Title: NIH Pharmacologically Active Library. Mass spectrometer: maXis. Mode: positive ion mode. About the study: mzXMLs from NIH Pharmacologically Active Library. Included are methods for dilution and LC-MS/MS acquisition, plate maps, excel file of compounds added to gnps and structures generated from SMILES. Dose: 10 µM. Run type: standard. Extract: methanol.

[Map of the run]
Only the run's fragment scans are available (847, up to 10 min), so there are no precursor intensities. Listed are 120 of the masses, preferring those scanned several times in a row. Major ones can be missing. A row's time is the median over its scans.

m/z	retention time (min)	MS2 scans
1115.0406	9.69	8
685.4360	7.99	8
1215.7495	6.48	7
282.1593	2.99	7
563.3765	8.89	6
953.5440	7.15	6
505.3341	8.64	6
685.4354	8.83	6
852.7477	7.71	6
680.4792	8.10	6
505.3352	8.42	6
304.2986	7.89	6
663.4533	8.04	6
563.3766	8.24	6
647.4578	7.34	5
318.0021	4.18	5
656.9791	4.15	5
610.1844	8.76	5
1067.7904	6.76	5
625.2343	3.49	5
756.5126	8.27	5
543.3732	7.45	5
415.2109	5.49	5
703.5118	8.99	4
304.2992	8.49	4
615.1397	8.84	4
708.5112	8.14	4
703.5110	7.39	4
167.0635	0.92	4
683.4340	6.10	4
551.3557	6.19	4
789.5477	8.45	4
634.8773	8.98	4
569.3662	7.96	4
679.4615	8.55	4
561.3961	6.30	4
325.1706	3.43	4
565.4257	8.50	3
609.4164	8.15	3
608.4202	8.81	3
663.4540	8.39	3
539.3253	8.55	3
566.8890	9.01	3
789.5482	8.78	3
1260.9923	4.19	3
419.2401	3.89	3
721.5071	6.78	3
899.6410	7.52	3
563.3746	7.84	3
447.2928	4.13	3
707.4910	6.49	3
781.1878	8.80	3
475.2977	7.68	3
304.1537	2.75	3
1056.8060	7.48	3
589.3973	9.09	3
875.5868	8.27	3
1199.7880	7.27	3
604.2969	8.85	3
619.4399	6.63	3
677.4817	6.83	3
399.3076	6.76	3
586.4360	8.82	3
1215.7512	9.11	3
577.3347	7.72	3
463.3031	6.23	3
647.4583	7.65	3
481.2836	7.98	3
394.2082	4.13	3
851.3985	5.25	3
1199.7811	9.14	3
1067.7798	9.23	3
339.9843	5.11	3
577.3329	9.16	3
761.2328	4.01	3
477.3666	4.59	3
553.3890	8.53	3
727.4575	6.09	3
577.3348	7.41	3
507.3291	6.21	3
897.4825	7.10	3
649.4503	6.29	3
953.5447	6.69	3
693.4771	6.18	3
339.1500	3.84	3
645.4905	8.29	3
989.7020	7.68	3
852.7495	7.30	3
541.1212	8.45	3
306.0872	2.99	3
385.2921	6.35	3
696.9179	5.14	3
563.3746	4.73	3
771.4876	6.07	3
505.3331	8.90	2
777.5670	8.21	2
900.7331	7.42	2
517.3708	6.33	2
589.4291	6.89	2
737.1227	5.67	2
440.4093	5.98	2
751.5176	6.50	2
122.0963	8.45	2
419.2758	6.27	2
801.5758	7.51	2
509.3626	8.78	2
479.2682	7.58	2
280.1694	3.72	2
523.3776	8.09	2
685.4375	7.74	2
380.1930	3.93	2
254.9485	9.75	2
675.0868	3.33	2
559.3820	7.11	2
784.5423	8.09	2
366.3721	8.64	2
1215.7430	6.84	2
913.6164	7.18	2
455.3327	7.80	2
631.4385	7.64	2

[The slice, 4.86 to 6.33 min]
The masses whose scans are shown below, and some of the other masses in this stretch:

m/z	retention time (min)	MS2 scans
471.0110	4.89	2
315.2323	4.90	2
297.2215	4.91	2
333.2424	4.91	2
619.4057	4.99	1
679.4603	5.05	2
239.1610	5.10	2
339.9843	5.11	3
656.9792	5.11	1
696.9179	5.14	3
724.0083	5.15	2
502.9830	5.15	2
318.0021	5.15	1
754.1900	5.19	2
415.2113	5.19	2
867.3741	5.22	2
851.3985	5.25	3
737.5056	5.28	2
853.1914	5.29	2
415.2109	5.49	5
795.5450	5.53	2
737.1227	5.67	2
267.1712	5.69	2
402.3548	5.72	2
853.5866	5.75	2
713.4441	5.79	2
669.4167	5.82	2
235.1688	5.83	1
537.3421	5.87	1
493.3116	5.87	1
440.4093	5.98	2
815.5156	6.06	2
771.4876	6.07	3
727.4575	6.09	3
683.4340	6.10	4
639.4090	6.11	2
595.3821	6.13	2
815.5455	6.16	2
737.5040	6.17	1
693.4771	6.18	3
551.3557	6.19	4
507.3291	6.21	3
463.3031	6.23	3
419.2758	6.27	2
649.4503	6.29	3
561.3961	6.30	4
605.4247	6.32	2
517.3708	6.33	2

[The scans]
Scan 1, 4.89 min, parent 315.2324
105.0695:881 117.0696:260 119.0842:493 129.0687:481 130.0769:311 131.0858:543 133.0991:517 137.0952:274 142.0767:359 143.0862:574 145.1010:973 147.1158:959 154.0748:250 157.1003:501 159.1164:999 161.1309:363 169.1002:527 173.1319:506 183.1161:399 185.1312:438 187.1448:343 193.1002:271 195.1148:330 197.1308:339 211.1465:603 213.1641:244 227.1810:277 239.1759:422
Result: Composition C21H31O2+; not identified further. Likely class: Steroids and steroid derivatives.
Fragment ions:
  m/z 239.1759 C18H23+ loss of C3H8O2
  m/z 227.1810 C17H23+ loss of C4H8O2
  m/z 213.1641 C16H21+
  m/z 211.1465 C16H19+
  m/z 197.1308 C15H17+
  m/z 185.1312 C14H17+
  m/z 183.1161 C14H15+
  m/z 173.1319 C13H17+
  m/z 169.1002 C13H13+
  m/z 161.1309 C12H17+
  m/z 159.1164 C12H15+
  m/z 157.1003 C12H13+
  m/z 147.1158 C11H15+
  m/z 145.1010 C11H13+
  m/z 143.0862 C11H11+
  m/z 137.0952 C9H13O+
  m/z 133.0991 C10H13+
  m/z 131.0858 C10H11+
  m/z 129.0687 C10H9+
  m/z 119.0842 C9H11+
  m/z 117.0696 C9H9+
  m/z 105.0695 C8H9+

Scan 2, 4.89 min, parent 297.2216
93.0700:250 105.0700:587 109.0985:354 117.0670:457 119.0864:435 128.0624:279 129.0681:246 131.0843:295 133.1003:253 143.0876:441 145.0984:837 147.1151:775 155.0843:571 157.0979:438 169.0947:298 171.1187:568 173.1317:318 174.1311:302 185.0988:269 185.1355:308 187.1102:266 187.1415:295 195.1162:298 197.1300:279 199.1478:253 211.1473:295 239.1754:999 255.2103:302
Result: Tentative composition C21H29O+. Some main peaks are unassigned, so the spectrum may be mixed.

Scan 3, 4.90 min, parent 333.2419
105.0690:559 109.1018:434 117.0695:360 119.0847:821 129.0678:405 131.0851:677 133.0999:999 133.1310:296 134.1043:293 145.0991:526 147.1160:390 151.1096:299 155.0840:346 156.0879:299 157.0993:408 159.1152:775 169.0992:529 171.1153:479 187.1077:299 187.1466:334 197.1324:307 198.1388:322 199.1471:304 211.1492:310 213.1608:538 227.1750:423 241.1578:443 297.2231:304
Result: Composition C21H33O3+; not identified further.
Fragment ions:
  m/z 297.2231 C21H29O+ loss of 2 H2O
  m/z 213.1608 C16H21+
  m/z 199.1471 C15H19+
  m/z 187.1466 C14H19+
  m/z 171.1153 C13H15+
  m/z 169.0992 C13H13+
  m/z 159.1152 C12H15+
  m/z 157.0993 C12H13+
  m/z 155.0840 C12H11+
  m/z 151.1096 C10H15O+
  m/z 147.1160 C11H15+
  m/z 145.0991 C11H13+
  m/z 133.0999 C10H13+
  m/z 131.0851 C10H11+
  m/z 129.0678 C10H9+
  m/z 119.0847 C9H11+
  m/z 117.0695 C9H9+
  m/z 109.1018 C8H13+
  m/z 105.0690 C8H9+
Ranked candidates for C21H32O3 [M+H]+:
  Alfaxalone, CC(=O)C1CCC2C3CCC4CC(O)CCC4(C)C3C(=O)CC12C 0.10
  17alpha-hydroxypregnenolone, CC(=O)C1(O)CCC2C3CC=C4CC(O)CCC4(C)C3CCC21C 0.05
  other 0.85

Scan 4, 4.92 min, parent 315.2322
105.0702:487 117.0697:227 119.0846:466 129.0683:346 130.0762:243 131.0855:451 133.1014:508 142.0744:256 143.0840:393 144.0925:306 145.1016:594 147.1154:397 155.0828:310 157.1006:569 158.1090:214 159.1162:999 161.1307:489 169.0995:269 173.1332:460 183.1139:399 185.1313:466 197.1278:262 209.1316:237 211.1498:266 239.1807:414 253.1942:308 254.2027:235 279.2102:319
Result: Tentatively 17alpha-hydroxypregnenolone, CC(=O)C1(O)CCC2C3CC=C4CC(O)CCC4(C)C3CCC21C (C21H32O3, [M+H-H2O]+).
Fragment ions:
  m/z 279.2102 C21H27+ loss of 2 H2O
  m/z 253.1942 C19H25+ loss of C2H6O2
  m/z 239.1807 C18H23+ loss of C3H8O2
  m/z 211.1498 C16H19+
  m/z 185.1313 C14H17+
  m/z 173.1332 C13H17+
  m/z 169.0995 C13H13+
  m/z 161.1307 C12H17+
  m/z 159.1162 C12H15+
  m/z 157.1006 C12H13+
  m/z 147.1154 C11H15+
  m/z 145.1016 C11H13+
  m/z 143.0840 C11H11+
  m/z 133.1014 C10H13+
  m/z 131.0855 C10H11+
  m/z 129.0683 C10H9+
  m/z 119.0846 C9H11+
  m/z 117.0697 C9H9+
  m/z 105.0702 C8H9+
Ranked candidates:
  17alpha-hydroxypregnenolone, CC(=O)C1(O)CCC2C3CC=C4CC(O)CCC4(C)C3CCC21C as [M+H-H2O]+ 0.66
  16-Dehydropregnenolone, CC(=O)C1=CCC2C3CC=C4CC(O)CCC4(C)C3CCC12C as [M+H]+ 0.05
  7alpha-hydroxypregnenolone, CC(=O)C1CCC2C3C(O)C=C4CC(O)CCC4(C)C3CCC12C as [M+H-H2O]+ 0.04
  16alpha-hydroxypregnenolone, CC(=O)C1C(O)CC2C3CC=C4CC(O)CCC4(C)C3CCC21C as [M+H-H2O]+ 0.03
  other 0.22

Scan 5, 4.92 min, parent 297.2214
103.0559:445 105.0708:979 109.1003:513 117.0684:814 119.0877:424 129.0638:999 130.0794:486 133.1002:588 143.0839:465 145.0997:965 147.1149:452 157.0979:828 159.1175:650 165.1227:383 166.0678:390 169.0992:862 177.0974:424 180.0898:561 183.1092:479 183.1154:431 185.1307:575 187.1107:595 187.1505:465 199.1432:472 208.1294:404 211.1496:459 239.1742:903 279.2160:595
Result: Elutes with scan 4, and the two masses fit one molecule, C21H32O3, as [M+H-H2O]+ there and [M+H-2H2O]+ here. The ion is then C21H29O+.

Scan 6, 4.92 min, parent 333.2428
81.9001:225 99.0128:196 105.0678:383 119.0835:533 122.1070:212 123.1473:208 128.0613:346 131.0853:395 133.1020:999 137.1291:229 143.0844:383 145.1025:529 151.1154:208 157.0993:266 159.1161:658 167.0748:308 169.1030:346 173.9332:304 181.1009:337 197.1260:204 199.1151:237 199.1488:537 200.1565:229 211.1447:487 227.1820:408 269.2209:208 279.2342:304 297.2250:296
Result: Composition C21H33O3+; not identified further.
Fragment ions:
  m/z 279.2342 C18H31O2+ loss of C3H2O
  m/z 199.1488 C15H19+
  m/z 181.1009 C14H13+
  m/z 159.1161 C12H15+
  m/z 157.0993 C12H13+
  m/z 145.1025 C11H13+
  m/z 143.0844 C11H11+
  m/z 133.1020 C10H13+
  m/z 131.0853 C10H11+
  m/z 119.0835 C9H11+
  m/z 105.0678 C8H9+
Ranked candidates for C21H32O3 [M+H]+:
  17alpha-hydroxypregnenolone, CC(=O)C1(O)CCC2C3CC=C4CC(O)CCC4(C)C3CCC21C 0.23
  other 0.77

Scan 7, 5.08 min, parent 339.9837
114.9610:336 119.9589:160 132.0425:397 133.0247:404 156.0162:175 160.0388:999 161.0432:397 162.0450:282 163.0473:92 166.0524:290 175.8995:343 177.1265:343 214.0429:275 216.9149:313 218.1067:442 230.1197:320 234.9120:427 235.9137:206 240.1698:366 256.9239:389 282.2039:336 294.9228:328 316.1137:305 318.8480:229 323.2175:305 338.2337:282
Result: Tentative composition C11H12NNaO4PS2+.

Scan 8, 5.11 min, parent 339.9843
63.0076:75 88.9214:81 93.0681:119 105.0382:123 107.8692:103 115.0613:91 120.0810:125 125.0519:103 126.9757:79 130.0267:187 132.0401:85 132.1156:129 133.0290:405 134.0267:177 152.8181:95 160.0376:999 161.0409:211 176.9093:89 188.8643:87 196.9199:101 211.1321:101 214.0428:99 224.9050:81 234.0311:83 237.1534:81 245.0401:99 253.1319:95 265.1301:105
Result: Composition C11H12NNaO4PS2+; not identified further.

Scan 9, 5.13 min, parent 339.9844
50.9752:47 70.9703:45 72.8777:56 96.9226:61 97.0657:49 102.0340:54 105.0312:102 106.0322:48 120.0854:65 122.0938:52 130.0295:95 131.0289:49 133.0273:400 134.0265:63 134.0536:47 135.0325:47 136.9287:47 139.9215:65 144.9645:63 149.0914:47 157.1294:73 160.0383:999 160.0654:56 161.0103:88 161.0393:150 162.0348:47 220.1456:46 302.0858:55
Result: Composition C11H12NNaO4PS2+; not identified further.

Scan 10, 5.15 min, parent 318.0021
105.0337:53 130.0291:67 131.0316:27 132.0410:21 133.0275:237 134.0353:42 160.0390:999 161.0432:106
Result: Composition C11H13NO4PS2+; not identified further.

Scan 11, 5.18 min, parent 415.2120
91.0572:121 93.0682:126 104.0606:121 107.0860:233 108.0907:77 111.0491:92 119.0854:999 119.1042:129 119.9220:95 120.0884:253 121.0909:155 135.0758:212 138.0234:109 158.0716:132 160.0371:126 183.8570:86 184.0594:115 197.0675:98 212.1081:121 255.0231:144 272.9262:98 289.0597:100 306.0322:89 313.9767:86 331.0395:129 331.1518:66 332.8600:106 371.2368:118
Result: Tentative composition C22H32NaO6+.
Fragment ions:
  m/z 135.0758 C7H12NaO+
  m/z 119.0854 C9H11+
  m/z 107.0860 C8H11+

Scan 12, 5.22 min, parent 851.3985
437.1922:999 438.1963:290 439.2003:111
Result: Tentative composition C48H60NaO12+.

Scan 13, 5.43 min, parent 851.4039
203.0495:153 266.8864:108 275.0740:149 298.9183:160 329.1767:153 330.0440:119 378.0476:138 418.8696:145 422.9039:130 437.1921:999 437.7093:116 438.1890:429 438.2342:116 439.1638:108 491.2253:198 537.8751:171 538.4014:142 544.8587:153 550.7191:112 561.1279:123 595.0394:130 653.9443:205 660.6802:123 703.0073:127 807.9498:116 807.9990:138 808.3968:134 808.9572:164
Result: Tentative composition C48H60NaO12+. This scan alone may not settle the call. Some main peaks are unassigned, so the spectrum may be mixed.

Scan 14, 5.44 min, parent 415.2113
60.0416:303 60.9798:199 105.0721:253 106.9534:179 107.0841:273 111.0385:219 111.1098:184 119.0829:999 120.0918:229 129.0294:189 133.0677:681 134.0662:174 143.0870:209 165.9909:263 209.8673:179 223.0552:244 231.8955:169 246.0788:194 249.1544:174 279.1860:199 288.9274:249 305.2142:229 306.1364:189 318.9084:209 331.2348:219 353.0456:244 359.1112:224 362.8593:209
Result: Tentative composition C22H32NaO6+. This scan alone may not settle the call. Some main peaks are unassigned, so the spectrum may be mixed.

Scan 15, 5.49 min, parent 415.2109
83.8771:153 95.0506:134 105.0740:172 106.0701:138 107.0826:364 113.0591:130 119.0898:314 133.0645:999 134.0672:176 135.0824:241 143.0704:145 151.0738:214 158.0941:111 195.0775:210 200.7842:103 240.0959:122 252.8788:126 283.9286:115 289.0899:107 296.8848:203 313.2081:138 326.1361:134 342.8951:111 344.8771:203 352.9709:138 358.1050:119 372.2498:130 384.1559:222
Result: Tentative composition C22H32NaO6+. This scan alone may not settle the call.

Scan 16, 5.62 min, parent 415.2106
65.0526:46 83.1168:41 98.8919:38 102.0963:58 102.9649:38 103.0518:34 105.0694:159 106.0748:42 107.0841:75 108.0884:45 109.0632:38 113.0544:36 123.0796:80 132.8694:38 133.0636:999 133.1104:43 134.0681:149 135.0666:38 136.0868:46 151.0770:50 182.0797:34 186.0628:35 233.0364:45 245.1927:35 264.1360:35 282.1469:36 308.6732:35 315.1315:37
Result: Tentative composition C24H31O6+.
Fragment ions:
  m/z 133.0636 C9H9O+
  m/z 123.0796 C8H11O+
  m/z 107.0841 C8H11+
  m/z 105.0694 C8H9+

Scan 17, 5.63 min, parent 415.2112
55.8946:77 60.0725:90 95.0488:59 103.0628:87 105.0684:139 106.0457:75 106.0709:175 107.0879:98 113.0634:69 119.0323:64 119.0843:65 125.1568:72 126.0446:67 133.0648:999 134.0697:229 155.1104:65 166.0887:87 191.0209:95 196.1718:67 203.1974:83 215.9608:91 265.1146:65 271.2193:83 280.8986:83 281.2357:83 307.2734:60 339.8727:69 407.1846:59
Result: Tentative composition C24H31O6+. This scan alone may not settle the call.
Fragment ions:
  m/z 133.0648 C9H9O+
  m/z 119.0843 C9H11+
  m/z 119.0323 C4H7O4+
  m/z 105.0684 C8H9+
  m/z 95.0488 C6H7O+

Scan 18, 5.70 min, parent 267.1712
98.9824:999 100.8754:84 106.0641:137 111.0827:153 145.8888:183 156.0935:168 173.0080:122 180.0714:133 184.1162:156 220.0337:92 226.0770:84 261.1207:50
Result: Tentative composition C12H28O4P+. This scan alone may not settle the call. Some main peaks are unassigned, so the spectrum may be mixed.

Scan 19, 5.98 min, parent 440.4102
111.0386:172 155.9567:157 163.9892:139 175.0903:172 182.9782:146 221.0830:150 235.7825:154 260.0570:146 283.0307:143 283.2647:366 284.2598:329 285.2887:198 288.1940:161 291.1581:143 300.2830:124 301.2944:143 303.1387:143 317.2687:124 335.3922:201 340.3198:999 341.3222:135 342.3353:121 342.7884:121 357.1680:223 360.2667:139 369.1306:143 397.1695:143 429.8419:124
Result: Composition C27H54NO3+; not identified further. This scan alone may not settle the call. Some main peaks are unassigned, so the spectrum may be mixed.

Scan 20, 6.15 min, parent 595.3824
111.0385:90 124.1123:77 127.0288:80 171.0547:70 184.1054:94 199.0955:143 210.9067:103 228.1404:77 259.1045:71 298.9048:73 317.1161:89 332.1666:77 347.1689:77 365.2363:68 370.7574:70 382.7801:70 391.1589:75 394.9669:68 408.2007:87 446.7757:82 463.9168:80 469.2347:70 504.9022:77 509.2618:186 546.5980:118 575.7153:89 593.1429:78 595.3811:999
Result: Tentative composition C33H55O9+. This scan alone may not settle the call.

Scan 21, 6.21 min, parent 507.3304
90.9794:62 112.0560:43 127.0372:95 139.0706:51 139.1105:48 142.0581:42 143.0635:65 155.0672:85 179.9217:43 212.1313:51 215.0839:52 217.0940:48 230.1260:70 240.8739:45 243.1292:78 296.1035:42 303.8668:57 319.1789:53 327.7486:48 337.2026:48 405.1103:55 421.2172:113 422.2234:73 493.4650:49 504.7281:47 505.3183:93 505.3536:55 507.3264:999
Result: Tentative composition C29H47O7+. This scan alone may not settle the call.

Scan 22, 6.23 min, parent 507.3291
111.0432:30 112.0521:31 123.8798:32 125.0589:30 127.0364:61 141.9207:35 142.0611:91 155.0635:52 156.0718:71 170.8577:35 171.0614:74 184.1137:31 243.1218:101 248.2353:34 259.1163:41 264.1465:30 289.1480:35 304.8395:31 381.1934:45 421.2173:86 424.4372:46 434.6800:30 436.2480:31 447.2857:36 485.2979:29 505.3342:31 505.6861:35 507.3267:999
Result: Tentatively CCCCCCCC(=O)OC1CCC2(C)OC2C(O)C2=C(C)C(=O)OC2(OC)CC(C)=CCCC1C (C29H46O7, [M+H]+).

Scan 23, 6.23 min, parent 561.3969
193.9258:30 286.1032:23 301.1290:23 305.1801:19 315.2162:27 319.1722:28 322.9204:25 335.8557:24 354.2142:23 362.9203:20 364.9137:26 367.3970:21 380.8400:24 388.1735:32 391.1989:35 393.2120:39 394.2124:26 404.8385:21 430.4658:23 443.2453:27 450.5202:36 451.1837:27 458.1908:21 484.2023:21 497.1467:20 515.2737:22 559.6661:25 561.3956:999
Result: Tentative composition C28H58NaO9+.

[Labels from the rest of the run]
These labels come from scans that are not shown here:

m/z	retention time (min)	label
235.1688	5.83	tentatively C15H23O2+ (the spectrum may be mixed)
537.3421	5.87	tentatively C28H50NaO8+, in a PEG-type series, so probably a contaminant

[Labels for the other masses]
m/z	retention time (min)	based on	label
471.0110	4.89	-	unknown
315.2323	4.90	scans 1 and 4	tentatively 17alpha-hydroxypregnenolone, C21H32O3 [M+H-H2O]+
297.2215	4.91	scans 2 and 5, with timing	probably [M+H-2H2O]+ of the molecule that gives 315.2323 (tentatively 17alpha-hydroxypregnenolone)
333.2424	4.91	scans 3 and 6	C21H33O3+
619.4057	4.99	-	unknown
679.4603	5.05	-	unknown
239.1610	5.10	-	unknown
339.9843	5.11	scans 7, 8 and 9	tentatively C11H12NNaO4PS2+
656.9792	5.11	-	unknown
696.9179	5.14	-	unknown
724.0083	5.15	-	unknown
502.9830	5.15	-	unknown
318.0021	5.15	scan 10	probably C11H13NO4PS2+
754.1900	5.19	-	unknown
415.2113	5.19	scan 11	tentatively C22H32NaO6+
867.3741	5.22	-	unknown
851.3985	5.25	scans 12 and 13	tentatively C48H60NaO12+
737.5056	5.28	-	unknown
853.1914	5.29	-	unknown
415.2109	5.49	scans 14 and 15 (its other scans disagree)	tentatively C22H32NaO6+ (the spectrum may be mixed)
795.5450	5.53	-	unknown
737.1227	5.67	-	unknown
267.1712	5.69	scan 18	tentatively C12H28O4P+ (the spectrum may be mixed)
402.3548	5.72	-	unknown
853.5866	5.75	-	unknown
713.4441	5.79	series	probably a PEG-type polymer or detergent, one of a series with steps of C2H4O
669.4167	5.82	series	probably a PEG-type polymer or detergent, one of a series with steps of C2H4O
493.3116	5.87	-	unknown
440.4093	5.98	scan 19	probably C27H54NO3+ (the spectrum may be mixed)
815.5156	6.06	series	probably a PEG-type polymer or detergent, one of a series with steps of C2H4O
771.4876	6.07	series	probably a PEG-type polymer or detergent, one of a series with steps of C2H4O
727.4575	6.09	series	probably a PEG-type polymer or detergent, one of a series with steps of C2H4O
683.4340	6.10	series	probably a PEG-type polymer or detergent, one of a series with steps of C2H4O
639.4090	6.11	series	probably a PEG-type polymer or detergent, one of a series with steps of C2H4O
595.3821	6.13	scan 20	tentatively C33H55O9+, in a PEG-type series, so probably a contaminant
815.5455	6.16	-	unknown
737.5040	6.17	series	probably a PEG-type polymer or detergent, one of a series with steps of C2H4O
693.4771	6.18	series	probably a PEG-type polymer or detergent, one of a series with steps of C2H4O
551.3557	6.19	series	probably a PEG-type polymer or detergent, one of a series with steps of C2H4O
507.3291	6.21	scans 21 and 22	tentatively CCCCCCCC(=O)OC1CCC2(C)OC2C(O)C2=C(C)C(=O)OC2(OC)CC(C)=CCCC1C, C29H46O7 [M+H]+, though it lies in a PEG-type series
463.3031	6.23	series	probably a PEG-type polymer or detergent, one of a series with steps of C2H4O
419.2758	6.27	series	probably a PEG-type polymer or detergent, one of a series with steps of C2H4O
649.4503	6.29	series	probably a PEG-type polymer or detergent, one of a series with steps of C2H4O
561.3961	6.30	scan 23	tentatively C28H58NaO9+, in a PEG-type series, so probably a contaminant
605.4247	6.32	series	probably a PEG-type polymer or detergent, one of a series with steps of C2H4O
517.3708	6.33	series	probably a PEG-type polymer or detergent, one of a series with steps of C2H4O

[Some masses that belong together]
- At 4.90 min, 2 masses probably come from one molecule, tentatively 17alpha-hydroxypregnenolone (C21H32O3): 315.2323 [M+H-H2O]+ and 297.2215 [M+H-2H2O]+.